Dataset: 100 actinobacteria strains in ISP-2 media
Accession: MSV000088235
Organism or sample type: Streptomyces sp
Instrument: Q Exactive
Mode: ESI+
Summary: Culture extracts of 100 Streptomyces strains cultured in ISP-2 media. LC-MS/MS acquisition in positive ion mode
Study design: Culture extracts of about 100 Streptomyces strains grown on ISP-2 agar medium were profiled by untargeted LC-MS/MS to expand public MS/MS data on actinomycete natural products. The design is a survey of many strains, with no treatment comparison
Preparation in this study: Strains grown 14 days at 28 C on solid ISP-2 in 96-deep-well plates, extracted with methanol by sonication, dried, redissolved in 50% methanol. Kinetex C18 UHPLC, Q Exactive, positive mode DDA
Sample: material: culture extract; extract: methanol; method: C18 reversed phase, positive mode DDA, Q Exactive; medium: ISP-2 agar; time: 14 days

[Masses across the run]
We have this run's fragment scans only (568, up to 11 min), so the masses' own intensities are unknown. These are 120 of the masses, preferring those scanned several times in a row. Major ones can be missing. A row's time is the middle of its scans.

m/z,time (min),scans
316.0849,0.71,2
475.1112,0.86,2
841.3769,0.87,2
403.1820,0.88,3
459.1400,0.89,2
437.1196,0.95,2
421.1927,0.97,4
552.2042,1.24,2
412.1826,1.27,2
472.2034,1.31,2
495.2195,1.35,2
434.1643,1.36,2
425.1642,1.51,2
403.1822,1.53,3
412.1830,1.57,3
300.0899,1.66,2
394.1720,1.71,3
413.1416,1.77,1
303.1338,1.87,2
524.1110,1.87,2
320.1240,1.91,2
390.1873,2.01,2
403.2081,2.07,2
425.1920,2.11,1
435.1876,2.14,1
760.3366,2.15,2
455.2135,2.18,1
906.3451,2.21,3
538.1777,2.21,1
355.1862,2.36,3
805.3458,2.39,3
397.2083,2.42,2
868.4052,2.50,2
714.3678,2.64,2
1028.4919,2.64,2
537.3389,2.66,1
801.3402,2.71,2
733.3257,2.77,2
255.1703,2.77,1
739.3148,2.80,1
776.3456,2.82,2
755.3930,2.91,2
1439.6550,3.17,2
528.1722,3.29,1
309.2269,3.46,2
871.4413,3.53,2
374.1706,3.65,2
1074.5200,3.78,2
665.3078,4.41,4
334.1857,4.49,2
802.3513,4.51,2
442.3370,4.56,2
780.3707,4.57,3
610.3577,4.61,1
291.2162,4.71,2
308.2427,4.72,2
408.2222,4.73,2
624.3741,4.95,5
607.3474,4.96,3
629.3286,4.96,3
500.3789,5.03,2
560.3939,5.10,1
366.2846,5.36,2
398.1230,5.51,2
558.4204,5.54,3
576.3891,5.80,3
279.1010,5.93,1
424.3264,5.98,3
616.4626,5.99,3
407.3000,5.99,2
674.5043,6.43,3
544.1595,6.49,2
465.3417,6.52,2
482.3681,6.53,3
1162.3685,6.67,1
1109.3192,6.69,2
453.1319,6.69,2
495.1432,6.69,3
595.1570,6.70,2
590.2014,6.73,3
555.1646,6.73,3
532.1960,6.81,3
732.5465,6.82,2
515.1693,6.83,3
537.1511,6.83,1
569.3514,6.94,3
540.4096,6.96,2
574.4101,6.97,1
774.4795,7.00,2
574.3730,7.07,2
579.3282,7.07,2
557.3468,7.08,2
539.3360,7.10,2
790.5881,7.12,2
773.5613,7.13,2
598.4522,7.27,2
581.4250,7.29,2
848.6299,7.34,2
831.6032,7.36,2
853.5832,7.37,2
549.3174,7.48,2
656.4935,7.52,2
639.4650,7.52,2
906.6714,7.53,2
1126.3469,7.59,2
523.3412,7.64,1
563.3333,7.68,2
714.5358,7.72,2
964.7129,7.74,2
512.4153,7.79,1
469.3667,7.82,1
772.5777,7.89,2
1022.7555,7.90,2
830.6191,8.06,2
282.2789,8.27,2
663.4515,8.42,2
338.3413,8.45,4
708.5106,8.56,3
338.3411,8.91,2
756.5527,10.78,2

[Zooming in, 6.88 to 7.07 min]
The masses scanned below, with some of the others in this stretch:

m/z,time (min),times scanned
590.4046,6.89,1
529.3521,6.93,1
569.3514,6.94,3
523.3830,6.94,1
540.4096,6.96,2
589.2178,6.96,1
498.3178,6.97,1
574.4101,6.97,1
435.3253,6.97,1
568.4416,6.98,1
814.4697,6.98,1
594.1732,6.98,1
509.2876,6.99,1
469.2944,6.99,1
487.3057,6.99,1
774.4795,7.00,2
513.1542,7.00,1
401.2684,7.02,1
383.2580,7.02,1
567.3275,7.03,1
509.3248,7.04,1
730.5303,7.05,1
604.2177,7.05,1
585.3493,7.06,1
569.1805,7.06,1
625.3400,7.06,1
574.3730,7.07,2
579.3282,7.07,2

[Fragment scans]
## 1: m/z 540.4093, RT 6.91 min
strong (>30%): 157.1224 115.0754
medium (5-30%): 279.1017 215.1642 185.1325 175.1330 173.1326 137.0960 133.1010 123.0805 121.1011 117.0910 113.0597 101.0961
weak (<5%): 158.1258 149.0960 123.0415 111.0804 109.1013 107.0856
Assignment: Likely formula C27H54O9 ([M+NH4]+, ion C27H58NO9+). Likely class: Organooxygen compounds.
Chance of each structure for C27H54O9 [M+NH4]+: 14% C=CCOCC(C)OCC(C)OCC(C)OCC(C)OCC(C)OCC(C)OCC(C)OCC(C)O (in silico); 4% C=CCOC(C)COC(C)COC(C)COC(C)COC(C)COC(C)COC(C)COC(C)CO (in silico); 82% something else

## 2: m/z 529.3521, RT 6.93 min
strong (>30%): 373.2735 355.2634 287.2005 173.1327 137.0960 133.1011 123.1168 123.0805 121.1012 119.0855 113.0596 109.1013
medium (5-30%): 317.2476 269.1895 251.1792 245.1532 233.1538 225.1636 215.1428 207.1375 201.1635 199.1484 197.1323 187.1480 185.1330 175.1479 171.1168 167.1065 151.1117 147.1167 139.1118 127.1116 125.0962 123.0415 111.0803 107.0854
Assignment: Ion formula probably C32H49O6+.

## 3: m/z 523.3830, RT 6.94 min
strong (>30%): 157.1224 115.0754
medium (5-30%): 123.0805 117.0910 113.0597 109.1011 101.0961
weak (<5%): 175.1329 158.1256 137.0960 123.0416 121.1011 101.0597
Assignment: Elutes with scan 1, and together they fit one molecule, C27H54O9, as [M+NH4]+ there and [M+H]+ here. So this ion is probably C27H55O9+.

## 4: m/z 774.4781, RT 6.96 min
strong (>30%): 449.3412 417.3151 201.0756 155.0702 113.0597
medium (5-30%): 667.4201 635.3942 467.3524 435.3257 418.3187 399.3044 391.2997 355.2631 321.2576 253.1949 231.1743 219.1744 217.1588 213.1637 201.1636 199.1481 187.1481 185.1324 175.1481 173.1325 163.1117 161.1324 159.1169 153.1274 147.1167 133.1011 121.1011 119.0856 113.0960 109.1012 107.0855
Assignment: Likely formula C43H64O11 ([M+NH4]+, ion C43H68NO11+).

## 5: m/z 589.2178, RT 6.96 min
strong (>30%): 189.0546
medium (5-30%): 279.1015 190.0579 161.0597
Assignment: Candidate ion formulas, none certain: C32H33N2O9+, score 0.09. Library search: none.

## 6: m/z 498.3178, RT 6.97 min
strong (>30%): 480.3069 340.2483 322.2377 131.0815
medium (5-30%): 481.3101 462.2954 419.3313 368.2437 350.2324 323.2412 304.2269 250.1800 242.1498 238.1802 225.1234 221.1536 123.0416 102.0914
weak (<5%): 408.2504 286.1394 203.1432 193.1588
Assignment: Neutral losses: H2O to 480.3069. Ion formula probably C25H44N3O7+.

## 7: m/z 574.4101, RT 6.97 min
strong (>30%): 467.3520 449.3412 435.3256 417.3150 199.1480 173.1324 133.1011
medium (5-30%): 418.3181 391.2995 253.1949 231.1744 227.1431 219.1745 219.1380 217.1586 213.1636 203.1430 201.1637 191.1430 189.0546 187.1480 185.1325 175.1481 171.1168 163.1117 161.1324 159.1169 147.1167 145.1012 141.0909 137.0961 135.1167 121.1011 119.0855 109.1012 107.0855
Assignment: Ion formula probably C34H56NO6+.

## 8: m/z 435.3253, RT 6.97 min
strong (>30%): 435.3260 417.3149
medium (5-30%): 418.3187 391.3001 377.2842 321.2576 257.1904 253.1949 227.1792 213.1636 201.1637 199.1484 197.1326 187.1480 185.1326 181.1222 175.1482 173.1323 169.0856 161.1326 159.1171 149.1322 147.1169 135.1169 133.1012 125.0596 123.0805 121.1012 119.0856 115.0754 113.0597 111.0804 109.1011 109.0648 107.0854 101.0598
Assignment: The ion is C30H43O2+.

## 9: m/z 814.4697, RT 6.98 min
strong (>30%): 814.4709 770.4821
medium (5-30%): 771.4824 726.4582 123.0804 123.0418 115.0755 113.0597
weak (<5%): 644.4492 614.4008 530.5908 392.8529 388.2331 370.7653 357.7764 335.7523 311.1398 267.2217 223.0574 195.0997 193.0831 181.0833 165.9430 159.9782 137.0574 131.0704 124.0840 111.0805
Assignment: Neutral losses: CO2 to 770.4821. Ion formula probably C43H69NNaO12+.
Chance of each structure for C43H69NO12 [M+Na]+: 29% CC(=O)NC1C(OC2CCC3(C)C(CCC4(C)C3CC=C3C5CC(C)(C)CCC5(C(=O)O)CCC34C)C2(C)C)OC(COC2OCC(O)C(O)C2O)C(O)C1O; 6% CC1(CO)CCC2(C(=O)O)CCC3(C)C(=CCC4C5(C)C(CC6CNC(=O)C6CCCO)C(O)C(OC6OCC(O)C(O)C6O)C(C)(CO)C5CCC43C)C2C1; 65% something else

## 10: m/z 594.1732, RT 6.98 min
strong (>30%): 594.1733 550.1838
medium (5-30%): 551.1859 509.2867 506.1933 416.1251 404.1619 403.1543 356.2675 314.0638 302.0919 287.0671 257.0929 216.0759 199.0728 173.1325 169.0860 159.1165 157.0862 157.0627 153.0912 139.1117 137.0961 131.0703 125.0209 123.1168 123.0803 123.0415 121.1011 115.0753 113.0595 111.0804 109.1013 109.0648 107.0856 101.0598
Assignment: Neutral losses: CO2 to 550.1838. Small ions: 137.0961 C9H13O+, 121.1011 C9H13+, 109.1013 C8H13+, 109.0648 C7H9O+, 101.0598 C5H9O2+. No confident formula. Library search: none.

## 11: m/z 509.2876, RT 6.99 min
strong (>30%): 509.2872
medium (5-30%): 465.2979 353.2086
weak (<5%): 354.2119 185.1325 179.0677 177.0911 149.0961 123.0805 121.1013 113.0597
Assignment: Neutral losses: CO2 to 465.2979. Ion formula probably C29H42NaO6+. Another ion of the same compound would help confirm this.

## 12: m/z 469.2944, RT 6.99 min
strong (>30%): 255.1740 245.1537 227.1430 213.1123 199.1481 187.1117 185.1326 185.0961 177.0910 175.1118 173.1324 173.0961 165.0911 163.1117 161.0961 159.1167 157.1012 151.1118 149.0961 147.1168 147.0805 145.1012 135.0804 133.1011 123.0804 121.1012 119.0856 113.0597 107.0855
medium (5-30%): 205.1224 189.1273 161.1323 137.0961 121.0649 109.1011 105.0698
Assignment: Ion formula probably C29H41O5+.

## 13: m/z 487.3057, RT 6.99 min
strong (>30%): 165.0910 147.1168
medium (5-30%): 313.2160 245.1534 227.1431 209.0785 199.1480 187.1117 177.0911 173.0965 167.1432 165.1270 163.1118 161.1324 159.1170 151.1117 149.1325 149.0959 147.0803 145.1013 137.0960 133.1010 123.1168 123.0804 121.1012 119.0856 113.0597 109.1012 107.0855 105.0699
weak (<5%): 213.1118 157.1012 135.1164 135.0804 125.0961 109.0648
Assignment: Ion formula probably C29H43O6+.

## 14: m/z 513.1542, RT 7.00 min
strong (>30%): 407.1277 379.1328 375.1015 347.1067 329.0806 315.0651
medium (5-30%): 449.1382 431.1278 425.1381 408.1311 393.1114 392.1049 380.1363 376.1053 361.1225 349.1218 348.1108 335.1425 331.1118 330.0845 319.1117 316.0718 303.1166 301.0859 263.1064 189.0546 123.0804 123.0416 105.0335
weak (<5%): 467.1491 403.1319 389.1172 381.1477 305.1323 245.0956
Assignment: Neutral losses: CH2O2 + H2O to 449.1382. Candidate ion formulas, none certain: C22H29N2O10S+, score 0.41. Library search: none.

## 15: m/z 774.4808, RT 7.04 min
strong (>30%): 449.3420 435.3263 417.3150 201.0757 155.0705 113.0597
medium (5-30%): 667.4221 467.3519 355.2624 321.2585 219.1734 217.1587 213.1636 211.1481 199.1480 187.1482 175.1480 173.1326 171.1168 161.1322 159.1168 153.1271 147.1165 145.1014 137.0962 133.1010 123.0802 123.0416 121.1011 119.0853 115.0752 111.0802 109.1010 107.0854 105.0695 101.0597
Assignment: Likely formula C43H64O11 ([M+NH4]+, ion C43H68NO11+).

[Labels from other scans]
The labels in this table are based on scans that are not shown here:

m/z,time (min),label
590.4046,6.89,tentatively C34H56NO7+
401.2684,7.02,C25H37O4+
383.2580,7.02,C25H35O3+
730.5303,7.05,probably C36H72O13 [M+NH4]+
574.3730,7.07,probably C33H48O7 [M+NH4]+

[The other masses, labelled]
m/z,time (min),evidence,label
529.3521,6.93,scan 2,tentatively C32H49O6+
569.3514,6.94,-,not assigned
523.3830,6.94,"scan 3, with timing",probably [M+H]+ of the molecule that gives 540.4096 (C27H54O9)
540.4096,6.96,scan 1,probably C27H54O9 [M+NH4]+
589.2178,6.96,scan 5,not assigned
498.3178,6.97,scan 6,tentatively C25H44N3O7+
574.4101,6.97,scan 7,tentatively C34H56NO6+
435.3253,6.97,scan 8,C30H43O2+
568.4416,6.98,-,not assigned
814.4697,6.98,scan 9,tentatively C43H69NNaO12+
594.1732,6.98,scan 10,not assigned
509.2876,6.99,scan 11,tentatively C29H42NaO6+
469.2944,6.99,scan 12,tentatively C29H41O5+
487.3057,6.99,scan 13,tentatively C29H43O6+
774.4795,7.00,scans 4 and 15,probably C43H64O11 [M+NH4]+
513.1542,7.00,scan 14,not assigned
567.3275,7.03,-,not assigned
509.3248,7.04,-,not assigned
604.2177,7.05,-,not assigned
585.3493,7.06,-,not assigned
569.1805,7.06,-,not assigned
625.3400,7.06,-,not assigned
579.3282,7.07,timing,probably [M+Na]+ of the molecule that gives 574.3730 (C33H48O7)

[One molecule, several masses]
- At 6.96 min, 2 masses probably come from one molecule, C27H54O9: 540.4096 [M+NH4]+ and 523.3830 [M+H]+.
- At 7.07 min, 2 masses probably come from one molecule, C33H48O7: 574.3730 [M+NH4]+ and 579.3282 [M+Na]+.